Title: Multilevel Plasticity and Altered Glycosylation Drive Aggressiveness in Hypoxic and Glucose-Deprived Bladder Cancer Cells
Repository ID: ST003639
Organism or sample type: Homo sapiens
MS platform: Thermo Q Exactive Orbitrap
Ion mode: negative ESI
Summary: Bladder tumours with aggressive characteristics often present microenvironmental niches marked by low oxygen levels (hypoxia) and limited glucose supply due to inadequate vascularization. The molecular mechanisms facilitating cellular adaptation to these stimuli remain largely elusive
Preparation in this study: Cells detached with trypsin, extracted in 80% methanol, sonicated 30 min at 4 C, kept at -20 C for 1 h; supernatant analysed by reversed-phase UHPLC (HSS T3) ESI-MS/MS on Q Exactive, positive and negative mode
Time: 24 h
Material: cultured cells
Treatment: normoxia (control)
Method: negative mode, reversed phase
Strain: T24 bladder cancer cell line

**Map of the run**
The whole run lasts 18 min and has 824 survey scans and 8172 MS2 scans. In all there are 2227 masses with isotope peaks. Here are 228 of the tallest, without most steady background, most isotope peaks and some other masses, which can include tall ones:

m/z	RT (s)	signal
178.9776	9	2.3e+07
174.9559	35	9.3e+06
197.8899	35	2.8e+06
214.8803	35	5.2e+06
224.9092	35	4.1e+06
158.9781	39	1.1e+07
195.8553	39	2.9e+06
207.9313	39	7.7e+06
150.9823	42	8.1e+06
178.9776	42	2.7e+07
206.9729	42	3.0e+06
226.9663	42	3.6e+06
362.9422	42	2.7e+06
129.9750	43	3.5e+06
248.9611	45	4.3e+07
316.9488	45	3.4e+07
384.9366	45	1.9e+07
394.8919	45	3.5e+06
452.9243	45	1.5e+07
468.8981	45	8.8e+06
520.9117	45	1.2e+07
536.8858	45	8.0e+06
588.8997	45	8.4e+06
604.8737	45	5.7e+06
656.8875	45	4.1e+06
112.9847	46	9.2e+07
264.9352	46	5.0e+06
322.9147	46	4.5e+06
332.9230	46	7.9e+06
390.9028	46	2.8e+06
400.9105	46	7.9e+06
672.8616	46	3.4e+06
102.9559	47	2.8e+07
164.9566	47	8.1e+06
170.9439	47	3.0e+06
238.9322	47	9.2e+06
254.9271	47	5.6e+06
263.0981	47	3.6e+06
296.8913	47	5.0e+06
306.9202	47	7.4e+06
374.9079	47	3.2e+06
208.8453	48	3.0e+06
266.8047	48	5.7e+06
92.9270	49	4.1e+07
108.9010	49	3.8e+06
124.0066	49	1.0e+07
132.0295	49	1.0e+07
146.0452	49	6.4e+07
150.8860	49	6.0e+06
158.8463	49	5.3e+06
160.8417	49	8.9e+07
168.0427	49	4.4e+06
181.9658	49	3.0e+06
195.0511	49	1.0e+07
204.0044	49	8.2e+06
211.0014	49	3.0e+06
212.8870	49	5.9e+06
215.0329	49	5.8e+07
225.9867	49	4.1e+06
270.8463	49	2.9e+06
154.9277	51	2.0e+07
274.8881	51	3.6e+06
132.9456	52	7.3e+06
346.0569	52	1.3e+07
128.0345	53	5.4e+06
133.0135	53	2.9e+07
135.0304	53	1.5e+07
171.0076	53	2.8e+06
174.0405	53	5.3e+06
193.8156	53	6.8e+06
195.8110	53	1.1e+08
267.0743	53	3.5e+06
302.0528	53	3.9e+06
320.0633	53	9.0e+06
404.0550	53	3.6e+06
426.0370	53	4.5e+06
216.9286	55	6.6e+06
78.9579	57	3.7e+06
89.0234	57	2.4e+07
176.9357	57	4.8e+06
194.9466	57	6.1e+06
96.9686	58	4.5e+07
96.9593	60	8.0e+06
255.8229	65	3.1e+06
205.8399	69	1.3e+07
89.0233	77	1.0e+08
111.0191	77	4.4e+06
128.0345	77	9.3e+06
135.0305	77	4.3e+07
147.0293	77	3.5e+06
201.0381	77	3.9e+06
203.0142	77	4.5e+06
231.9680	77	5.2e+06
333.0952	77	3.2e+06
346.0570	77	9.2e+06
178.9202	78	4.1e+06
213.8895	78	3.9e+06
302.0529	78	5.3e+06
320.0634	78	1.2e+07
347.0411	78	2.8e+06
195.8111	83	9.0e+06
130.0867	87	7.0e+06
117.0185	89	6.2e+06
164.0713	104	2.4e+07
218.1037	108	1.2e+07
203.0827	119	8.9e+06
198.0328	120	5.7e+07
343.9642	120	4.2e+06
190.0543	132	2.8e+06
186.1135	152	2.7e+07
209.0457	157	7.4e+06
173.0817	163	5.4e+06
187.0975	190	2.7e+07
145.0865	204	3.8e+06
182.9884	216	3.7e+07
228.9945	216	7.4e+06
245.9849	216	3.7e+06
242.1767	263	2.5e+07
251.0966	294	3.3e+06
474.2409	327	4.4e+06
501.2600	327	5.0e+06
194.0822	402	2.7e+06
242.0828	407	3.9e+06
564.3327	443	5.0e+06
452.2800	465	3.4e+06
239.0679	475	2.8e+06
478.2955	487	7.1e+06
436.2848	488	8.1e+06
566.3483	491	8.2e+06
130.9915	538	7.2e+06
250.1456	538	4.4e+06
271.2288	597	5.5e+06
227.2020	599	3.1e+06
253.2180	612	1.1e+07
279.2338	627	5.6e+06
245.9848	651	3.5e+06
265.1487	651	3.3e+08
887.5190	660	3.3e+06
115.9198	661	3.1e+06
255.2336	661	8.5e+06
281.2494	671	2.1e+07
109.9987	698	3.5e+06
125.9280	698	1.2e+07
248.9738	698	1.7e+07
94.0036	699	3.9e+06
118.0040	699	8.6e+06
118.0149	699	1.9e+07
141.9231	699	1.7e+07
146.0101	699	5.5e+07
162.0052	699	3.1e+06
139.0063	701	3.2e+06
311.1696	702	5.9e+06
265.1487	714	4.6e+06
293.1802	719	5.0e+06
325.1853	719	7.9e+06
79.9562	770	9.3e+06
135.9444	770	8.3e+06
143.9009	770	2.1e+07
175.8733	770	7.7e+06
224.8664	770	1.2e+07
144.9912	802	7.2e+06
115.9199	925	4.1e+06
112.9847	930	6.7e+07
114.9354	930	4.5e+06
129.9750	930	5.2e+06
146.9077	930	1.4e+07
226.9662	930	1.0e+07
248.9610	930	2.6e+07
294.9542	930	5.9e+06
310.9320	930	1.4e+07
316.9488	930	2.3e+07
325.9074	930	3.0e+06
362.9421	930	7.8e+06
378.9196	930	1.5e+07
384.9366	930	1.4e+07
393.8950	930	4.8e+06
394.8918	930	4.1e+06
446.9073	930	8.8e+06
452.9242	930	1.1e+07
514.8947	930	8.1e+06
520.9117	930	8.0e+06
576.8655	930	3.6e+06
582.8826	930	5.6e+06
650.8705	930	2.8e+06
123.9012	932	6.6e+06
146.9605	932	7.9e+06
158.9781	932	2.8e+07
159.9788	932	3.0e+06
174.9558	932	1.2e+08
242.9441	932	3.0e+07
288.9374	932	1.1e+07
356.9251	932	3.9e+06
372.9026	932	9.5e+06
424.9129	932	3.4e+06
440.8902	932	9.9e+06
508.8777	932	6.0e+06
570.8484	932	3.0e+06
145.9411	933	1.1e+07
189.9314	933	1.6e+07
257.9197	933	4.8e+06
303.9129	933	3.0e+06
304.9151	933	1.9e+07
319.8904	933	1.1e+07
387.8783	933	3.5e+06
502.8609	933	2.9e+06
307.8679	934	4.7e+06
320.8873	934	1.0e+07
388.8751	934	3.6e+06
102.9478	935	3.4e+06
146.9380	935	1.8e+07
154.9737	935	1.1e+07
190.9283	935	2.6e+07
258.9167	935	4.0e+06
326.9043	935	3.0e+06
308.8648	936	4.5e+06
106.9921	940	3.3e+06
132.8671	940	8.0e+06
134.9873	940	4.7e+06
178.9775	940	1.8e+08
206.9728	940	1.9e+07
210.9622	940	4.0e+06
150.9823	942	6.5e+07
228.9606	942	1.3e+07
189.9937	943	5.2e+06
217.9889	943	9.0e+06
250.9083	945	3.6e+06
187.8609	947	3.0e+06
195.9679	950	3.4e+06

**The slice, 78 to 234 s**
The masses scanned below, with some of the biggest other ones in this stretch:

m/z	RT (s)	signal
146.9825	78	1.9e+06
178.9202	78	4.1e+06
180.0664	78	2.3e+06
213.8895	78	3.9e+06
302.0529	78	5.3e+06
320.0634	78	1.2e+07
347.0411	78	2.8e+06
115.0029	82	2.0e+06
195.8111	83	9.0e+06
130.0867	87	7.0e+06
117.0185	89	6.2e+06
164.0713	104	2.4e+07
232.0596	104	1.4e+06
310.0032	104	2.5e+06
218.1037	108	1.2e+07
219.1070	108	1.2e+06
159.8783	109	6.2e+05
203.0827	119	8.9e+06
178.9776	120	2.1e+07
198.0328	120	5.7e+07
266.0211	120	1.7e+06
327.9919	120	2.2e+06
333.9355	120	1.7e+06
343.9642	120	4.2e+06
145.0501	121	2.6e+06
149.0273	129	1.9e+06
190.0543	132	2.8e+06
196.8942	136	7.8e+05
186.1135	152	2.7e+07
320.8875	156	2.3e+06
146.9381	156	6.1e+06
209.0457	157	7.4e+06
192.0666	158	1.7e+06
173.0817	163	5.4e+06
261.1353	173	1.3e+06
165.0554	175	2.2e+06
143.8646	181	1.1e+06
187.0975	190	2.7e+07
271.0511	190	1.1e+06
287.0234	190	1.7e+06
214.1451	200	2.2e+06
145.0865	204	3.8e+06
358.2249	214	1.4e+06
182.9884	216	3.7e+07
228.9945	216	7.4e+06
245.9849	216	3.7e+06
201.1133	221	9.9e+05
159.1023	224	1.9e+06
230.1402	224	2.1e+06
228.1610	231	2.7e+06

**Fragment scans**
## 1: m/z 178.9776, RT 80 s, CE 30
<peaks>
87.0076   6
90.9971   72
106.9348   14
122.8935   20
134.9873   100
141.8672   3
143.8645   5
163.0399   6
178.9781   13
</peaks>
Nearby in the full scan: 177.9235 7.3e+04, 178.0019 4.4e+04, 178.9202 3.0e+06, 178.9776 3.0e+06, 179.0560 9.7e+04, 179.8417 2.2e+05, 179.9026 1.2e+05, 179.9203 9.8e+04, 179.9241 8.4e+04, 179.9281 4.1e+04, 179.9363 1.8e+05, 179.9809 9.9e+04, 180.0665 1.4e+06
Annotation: Reads as inorganic or metal-containing ion. A better scan would help confirm this. Estimated probability 0.77. The spectrum may be mixed.

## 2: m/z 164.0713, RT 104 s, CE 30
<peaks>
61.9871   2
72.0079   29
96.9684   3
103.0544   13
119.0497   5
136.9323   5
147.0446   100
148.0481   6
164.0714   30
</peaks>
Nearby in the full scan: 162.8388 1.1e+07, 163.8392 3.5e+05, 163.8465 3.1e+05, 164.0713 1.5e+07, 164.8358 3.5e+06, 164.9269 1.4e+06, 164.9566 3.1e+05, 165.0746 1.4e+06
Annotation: Best structure, with high confidence: Phenylalanine, NC(Cc1ccccc1)C(=O)O (C9H11NO2, [M-H]-). Estimated probability 0.96.
Peak assignments:
- 72.0079 = C2H2NO2- loss of C7H8
- 103.0544 = C8H7- loss of CH3NO2
- 119.0497 = C8H7O- loss of CH3NO
- 147.0446 = C9H7O2- loss of NH3
- 164.0714 = precursor
Candidates for C9H11NO2 [M-H]-, with the chance of each:
- Phenylalanine, NC(Cc1ccccc1)C(=O)O, p=96%
- none of these, p=4%

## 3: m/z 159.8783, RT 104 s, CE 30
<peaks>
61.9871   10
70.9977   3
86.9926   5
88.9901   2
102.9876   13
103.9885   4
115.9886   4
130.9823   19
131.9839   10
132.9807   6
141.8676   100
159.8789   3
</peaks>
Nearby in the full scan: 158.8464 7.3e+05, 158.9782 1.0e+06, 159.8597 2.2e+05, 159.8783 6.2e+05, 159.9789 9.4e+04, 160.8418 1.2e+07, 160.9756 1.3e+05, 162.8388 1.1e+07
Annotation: Reads as inorganic or metal-containing ion. Estimated probability 0.80.

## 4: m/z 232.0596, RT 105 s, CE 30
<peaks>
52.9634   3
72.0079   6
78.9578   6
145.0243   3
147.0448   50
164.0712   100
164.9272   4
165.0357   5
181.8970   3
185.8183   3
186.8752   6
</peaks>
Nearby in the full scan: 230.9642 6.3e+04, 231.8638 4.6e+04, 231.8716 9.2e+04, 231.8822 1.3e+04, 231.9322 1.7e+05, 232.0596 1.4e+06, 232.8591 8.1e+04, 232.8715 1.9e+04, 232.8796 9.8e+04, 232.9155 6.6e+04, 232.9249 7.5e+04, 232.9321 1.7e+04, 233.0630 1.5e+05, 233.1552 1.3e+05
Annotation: Elutes with scan 2, and together they fit one molecule, C9H11NO2, as [M-H]- there and [M-H+HCOONa]- here. Best structure, with high confidence: Phenylalanine, NC(Cc1ccccc1)C(=O)O (C9H11NO2, [M-H+HCOONa]-). Estimated probability 0.92. Likely class: Carboxylic acids and derivatives. Another ion of the same compound would help confirm this.
Peak assignments:
- 72.0079 = C2H2NO2-
- 147.0448 = C9H7O2- loss of CH4NNaO2
- 164.0712 = C9H10NO2- loss of CHNaO2

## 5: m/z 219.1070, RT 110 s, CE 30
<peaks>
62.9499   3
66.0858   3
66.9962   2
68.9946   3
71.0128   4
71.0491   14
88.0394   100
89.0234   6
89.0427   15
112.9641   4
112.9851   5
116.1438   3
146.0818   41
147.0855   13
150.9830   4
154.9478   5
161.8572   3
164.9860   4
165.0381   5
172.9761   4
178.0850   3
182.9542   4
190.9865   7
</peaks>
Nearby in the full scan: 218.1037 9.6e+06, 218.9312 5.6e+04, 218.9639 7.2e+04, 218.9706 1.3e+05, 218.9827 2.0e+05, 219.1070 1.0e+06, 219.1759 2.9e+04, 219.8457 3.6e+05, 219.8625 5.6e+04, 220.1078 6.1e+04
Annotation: [M-H]- of C9H17NO5, probably pantothenic acid, CC(C)(CO)C(O)C(=O)NCCC(=O)O. What was isolated is the M+1 isotope of that ion. Estimated probability 0.74.

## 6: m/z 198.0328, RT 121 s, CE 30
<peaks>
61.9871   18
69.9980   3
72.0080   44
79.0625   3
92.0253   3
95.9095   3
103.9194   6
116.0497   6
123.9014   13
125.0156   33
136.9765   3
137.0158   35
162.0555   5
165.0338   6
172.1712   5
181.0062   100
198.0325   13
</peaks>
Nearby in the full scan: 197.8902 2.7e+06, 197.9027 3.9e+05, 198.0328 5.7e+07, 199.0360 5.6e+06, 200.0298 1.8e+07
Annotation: Ion formula C9H9ClNO2-; adduct and structure open. Estimated probability 1.00. Likely class: Carboxylic acids and derivatives.
Peak assignments:
- 72.0080 = C2H2NO2-
- 116.0497 = C8H6N- loss of CH3ClO2
- 125.0156 = C7H6Cl- loss of C2H3NO2
- 137.0158 = C8H6Cl- loss of CH3NO2
- 162.0555 = C9H8NO2- loss of HCl
- 181.0062 = C9H6ClO2- loss of NH3
- 198.0325 = precursor

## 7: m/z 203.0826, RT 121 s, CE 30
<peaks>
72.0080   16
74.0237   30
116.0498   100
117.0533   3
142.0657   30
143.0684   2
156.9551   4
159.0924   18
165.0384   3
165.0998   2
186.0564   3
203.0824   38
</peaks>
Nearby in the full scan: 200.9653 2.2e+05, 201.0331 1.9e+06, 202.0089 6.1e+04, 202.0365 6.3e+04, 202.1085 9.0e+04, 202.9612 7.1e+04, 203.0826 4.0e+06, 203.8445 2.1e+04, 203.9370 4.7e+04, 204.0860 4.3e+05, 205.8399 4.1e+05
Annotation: [M-H]-, C11H12N2O2, C(c1c[nH]c2ccccc12)C(N)C(=O)O, Tryptophan [level 2] No standard was run, so an isomer is possible. Class: Organoheterocyclic compounds > Indoles and derivatives.
Peak assignments:
- 72.0080 = C2H2NO2-
- 74.0237 = C2H4NO2- glycinate
- 116.0498 = C8H6N- loss of C3H5NO2
- 142.0657 = C10H8N- loss of CH3NO2
- 159.0924 = C10H11N2- loss of CO2
- 203.0824 = precursor

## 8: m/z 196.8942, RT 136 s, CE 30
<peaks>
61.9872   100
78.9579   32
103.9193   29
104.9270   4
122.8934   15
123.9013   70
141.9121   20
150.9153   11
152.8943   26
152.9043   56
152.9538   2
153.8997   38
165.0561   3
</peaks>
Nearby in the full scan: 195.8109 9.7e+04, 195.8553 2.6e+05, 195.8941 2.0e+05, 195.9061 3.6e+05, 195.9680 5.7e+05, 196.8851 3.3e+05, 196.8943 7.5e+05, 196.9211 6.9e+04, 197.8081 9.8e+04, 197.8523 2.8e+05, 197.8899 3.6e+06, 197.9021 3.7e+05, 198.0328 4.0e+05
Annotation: Reads as inorganic or metal-containing ion. Estimated probability 0.80.

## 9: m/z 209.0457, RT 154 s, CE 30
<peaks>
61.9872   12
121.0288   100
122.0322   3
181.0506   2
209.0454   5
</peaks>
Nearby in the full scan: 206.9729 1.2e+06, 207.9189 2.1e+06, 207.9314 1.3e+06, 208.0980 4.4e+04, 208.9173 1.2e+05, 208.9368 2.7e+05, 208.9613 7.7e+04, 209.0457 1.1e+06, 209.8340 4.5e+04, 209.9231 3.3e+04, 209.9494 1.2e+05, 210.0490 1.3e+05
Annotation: Ion formula C10H9O5-; adduct and structure open. Estimated probability 0.99. Likely class: Benzene and substituted derivatives.
Peak assignments:
- 121.0288 = C7H5O2- loss of C3H4O3
- 209.0454 = precursor

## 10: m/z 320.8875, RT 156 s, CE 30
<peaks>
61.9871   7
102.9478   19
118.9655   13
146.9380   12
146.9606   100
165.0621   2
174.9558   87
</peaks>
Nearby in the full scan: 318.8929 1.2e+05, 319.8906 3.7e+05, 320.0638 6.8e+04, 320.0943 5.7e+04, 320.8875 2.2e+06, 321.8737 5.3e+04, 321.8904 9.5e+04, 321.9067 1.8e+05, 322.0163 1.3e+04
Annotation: Reads as inorganic or metal-containing ion. Estimated probability 0.80.

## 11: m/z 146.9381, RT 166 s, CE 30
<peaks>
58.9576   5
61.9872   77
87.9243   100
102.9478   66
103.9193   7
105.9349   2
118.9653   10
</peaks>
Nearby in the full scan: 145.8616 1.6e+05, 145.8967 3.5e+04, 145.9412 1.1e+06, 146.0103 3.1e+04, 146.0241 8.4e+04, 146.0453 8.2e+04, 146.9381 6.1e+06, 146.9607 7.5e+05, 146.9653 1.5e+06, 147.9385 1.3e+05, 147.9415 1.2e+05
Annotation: Reads as inorganic or metal-containing ion. Estimated probability 0.80.

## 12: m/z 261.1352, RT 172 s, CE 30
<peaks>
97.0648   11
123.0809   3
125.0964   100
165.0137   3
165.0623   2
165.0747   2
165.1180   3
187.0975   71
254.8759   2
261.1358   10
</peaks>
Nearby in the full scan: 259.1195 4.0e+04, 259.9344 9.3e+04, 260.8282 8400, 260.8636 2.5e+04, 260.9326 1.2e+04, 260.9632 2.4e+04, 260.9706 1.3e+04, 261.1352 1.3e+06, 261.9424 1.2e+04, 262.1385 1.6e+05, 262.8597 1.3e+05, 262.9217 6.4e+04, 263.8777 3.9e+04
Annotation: Ion formula C12H21O6-; adduct and structure open. Estimated probability 1.00. Likely class: Hydroxy acids and derivatives.
Peak assignments:
- 97.0648 = C6H9O-
- 125.0964 = C8H13O-
- 187.0975 = C9H15O4- loss of C3H6O2
- 261.1358 = precursor

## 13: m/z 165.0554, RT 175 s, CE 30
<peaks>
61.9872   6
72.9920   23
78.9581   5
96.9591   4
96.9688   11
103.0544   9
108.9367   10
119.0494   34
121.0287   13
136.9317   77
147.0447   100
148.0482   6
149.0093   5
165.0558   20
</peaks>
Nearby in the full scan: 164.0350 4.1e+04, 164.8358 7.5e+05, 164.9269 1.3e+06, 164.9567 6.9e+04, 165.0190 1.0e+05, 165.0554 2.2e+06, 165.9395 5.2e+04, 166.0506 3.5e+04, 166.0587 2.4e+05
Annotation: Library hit: 3-phenyllactic acid; C9H10O3; [M-H]-; O=C(O)C(O)Cc1ccccc1. No standard was run, so an isomer is possible. (Phenylpropanoic acids).
Peak assignments:
- 72.9920 = C2HO3- loss of C7H8
- 103.0544 = C8H7- loss of CH2O3
- 119.0494 = C8H7O- loss of CH2O2
- 147.0447 = C9H7O2- loss of H2O
- 165.0558 = precursor

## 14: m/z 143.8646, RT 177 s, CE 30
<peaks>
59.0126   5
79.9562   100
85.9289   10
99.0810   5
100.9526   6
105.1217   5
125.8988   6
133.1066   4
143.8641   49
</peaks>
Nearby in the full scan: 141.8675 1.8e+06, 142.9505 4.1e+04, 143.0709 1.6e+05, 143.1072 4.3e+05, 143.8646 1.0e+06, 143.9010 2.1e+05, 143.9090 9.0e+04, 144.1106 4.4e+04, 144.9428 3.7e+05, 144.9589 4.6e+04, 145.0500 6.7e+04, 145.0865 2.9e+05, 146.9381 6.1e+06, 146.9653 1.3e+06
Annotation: Reads as inorganic or metal-containing ion. Estimated probability 0.80.

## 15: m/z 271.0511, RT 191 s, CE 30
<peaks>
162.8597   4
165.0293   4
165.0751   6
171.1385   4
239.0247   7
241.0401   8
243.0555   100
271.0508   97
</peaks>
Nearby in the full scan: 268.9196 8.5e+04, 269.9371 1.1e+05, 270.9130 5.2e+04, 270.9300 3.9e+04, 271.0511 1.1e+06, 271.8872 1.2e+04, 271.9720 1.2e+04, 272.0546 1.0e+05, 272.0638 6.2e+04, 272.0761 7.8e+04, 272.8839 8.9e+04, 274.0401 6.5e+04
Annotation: Formula candidates: C9H11N4O4S-, score 0.86. Top candidate: [M-H]- of C9H12N4O4S.

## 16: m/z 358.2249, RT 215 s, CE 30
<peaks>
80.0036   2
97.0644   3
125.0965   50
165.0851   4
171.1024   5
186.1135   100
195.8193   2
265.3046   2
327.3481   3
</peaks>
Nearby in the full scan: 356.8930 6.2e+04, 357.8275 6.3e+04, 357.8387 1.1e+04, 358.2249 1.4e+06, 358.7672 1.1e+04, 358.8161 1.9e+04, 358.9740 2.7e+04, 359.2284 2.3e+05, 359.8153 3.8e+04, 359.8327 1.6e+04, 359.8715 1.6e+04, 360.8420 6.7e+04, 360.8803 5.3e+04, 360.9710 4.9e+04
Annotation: Ion formula probably C18H32NO6-. Estimated probability 0.53.
Peak assignments:
- 125.0965 = C8H13O-
- 171.1024 = C9H15O3-
- 186.1135 = C9H16NO3-

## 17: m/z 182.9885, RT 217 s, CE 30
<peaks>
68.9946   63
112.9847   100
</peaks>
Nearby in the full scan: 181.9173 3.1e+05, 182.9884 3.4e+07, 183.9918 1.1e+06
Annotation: Ion formula probably C3HF6O2-. Estimated probability 0.52.
Peak assignments:
- 68.9946 = CF3-
- 112.9847 = C2F3O2- loss of CHF3

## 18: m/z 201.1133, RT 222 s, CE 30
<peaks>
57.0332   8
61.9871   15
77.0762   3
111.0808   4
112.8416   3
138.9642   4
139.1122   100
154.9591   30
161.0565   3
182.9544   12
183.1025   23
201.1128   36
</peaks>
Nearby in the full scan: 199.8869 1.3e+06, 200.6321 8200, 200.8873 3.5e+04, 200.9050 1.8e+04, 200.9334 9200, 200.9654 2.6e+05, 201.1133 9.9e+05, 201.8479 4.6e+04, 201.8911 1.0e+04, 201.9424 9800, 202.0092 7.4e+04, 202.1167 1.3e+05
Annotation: Ion formula C10H17O4-; adduct and structure open. Estimated probability 1.00. Likely class: Fatty Acyls.
Peak assignments:
- 111.0808 = C7H11O- loss of C3H6O3
- 139.1122 = C9H15O- loss of CH2O3
- 183.1025 = C10H15O3- loss of H2O
- 201.1128 = precursor

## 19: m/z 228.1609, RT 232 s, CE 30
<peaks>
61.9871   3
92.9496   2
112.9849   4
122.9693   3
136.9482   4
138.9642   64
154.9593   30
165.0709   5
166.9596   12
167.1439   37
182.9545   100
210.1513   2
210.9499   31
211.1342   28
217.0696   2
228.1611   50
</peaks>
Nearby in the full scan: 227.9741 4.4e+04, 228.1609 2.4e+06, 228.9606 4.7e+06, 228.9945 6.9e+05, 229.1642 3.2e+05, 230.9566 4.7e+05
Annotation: Likely formula C12H23NO3 ([M-H]-, ion C12H22NO3-). Some main peaks are unassigned, so the spectrum may be mixed. The spectrum may be mixed.

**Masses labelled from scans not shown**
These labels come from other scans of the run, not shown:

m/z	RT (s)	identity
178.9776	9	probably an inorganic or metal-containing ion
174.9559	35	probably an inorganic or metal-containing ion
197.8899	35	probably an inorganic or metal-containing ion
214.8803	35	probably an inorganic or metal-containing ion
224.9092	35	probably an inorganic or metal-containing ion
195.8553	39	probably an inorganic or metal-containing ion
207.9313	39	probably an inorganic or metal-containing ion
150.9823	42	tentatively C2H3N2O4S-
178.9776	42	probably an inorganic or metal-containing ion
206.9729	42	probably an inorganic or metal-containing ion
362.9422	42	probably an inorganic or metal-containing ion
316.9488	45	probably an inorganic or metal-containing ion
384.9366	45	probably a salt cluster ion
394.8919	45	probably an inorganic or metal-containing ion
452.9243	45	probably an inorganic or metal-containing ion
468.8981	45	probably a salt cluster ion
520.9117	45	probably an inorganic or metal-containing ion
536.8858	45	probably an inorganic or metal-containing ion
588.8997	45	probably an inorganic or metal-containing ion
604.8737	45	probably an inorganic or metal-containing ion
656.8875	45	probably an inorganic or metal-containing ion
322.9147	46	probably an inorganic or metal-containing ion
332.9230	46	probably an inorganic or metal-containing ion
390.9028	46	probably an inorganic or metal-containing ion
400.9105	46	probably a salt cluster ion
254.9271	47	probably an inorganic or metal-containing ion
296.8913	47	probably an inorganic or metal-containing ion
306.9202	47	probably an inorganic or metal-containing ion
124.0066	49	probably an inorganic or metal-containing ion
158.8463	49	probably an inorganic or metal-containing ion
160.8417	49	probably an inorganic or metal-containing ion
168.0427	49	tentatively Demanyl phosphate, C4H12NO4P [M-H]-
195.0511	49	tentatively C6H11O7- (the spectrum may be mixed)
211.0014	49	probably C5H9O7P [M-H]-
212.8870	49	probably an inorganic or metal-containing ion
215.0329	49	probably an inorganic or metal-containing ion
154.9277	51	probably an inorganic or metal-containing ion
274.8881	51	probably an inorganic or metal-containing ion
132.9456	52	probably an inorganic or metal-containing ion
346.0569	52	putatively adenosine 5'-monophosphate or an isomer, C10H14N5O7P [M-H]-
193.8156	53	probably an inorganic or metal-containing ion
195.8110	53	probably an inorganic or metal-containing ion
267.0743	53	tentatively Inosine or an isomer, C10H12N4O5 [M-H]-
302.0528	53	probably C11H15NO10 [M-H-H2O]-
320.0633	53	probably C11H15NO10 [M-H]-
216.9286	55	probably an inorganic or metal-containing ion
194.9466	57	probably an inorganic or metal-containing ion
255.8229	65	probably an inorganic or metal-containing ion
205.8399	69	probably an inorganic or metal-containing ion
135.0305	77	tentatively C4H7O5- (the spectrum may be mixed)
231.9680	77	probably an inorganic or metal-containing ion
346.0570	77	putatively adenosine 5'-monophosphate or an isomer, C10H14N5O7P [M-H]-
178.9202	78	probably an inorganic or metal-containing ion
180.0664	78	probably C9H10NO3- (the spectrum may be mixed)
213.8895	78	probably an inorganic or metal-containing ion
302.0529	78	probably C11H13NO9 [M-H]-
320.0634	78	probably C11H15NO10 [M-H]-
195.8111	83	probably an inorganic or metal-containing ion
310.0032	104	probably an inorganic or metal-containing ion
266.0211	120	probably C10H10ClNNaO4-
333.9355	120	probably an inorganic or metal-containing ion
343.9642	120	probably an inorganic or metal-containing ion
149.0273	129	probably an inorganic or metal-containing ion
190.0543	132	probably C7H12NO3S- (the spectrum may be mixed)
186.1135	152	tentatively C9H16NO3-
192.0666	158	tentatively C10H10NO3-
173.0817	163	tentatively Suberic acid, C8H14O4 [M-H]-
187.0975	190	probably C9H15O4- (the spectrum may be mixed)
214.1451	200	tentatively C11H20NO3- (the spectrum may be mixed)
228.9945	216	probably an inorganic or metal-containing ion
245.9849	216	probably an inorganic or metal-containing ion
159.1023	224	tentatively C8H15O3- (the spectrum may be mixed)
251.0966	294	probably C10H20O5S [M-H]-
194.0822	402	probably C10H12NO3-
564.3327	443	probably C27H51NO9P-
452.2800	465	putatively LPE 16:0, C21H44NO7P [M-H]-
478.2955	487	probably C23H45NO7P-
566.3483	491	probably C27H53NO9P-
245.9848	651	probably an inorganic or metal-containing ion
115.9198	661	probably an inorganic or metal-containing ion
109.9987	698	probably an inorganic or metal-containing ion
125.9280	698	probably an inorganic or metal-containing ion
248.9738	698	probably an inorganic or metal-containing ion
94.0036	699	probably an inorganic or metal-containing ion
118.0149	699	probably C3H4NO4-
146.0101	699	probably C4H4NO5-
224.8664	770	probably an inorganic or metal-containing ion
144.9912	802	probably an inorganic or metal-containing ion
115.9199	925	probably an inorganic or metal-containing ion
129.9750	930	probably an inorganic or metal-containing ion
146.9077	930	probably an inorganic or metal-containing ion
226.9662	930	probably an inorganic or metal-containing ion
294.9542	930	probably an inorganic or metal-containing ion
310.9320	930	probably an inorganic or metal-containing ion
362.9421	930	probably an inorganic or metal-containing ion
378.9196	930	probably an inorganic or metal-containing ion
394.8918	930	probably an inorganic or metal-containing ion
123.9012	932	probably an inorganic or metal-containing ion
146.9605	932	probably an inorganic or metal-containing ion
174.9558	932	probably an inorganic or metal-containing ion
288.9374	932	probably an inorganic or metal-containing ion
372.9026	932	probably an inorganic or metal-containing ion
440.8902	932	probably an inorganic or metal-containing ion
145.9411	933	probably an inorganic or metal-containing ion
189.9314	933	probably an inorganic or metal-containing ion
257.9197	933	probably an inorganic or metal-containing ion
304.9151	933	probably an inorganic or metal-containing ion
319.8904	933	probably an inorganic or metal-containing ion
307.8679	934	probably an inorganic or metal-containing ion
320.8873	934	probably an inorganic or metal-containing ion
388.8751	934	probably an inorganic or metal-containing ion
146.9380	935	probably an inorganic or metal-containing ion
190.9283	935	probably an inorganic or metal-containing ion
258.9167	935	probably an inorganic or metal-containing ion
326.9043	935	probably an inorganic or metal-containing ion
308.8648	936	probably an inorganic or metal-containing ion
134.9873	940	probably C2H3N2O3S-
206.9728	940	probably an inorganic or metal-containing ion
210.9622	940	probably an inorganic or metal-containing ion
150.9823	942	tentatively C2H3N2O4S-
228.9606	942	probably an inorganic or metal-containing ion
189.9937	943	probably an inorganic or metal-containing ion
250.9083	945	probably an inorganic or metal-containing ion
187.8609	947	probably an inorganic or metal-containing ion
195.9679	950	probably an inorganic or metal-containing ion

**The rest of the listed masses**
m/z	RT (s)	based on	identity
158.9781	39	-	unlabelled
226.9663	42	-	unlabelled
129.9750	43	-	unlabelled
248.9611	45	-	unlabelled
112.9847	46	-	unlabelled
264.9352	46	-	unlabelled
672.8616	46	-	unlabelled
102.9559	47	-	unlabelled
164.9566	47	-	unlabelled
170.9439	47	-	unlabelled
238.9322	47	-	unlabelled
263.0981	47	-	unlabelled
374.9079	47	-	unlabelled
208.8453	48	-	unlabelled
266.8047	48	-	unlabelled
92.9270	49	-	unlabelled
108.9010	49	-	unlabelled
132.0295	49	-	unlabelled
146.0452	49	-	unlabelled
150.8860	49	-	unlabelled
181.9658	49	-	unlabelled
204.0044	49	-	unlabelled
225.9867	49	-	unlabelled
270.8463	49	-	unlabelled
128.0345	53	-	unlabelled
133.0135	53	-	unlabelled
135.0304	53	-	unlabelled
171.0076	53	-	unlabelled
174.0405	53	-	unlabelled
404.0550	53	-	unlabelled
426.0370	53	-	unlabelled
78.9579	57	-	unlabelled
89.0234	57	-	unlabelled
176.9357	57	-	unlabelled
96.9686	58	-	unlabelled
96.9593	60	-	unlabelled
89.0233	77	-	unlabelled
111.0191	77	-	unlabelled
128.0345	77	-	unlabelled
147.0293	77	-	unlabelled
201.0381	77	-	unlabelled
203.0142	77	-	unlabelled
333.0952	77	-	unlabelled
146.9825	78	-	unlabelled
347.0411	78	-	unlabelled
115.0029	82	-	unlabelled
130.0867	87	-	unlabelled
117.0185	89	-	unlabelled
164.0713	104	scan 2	Phenylalanine, C9H11NO2 [M-H]-
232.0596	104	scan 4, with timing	probably [M-H+HCOONa]- of the molecule that gives 164.0713 (Phenylalanine)
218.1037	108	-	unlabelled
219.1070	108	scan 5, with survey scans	probably an isotope peak of 218.1037
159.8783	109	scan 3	probably an inorganic or metal-containing ion
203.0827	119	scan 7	putatively Tryptophan, C11H12N2O2 [M-H]-
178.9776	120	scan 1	probably an inorganic or metal-containing ion
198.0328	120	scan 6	C9H9ClNO2-
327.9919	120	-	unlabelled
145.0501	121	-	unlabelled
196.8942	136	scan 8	probably an inorganic or metal-containing ion
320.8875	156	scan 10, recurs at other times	probably an inorganic or metal-containing ion (perhaps background, or a peak's tail)
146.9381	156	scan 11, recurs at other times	probably an inorganic or metal-containing ion (perhaps background, or a peak's tail)
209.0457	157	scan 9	C10H9O5-
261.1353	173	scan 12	C12H21O6-
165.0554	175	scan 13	putatively 3-phenyllactic acid, C9H10O3 [M-H]-
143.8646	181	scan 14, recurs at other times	probably an inorganic or metal-containing ion (perhaps background, or a peak's tail)
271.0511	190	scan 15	unlabelled
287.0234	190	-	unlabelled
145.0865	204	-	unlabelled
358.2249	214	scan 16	tentatively C18H32NO6-
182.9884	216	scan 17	tentatively C3HF6O2-
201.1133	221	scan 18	C10H17O4-
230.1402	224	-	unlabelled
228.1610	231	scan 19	probably C12H23NO3 [M-H]- (the spectrum may be mixed)
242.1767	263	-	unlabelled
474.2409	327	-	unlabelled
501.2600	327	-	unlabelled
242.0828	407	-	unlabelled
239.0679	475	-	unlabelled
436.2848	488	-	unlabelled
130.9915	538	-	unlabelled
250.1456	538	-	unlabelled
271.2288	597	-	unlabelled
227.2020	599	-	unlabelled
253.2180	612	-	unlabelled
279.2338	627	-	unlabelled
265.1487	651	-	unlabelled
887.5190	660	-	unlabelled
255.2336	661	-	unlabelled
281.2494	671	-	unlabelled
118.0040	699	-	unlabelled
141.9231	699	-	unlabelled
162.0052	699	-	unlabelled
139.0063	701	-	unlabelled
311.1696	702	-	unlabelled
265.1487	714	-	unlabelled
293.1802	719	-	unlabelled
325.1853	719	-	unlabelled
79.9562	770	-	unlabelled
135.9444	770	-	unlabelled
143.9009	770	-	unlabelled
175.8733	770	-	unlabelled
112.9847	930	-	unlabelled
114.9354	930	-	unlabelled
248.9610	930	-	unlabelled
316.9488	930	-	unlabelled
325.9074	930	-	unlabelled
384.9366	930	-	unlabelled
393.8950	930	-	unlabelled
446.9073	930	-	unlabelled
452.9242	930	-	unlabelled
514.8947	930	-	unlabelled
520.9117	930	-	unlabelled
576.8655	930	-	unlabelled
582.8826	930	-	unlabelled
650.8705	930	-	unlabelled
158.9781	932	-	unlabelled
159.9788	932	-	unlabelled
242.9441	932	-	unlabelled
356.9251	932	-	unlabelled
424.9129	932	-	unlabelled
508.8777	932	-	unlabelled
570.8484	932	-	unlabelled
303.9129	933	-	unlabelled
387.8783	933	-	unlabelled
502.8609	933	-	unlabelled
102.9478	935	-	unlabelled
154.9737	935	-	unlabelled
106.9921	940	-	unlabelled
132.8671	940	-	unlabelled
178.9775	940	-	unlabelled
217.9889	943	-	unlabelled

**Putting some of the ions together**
- At 104 s, 2 masses probably come from one molecule, Phenylalanine (C9H11NO2): 164.0713 [M-H]- and 232.0596 [M-H+HCOONa]-.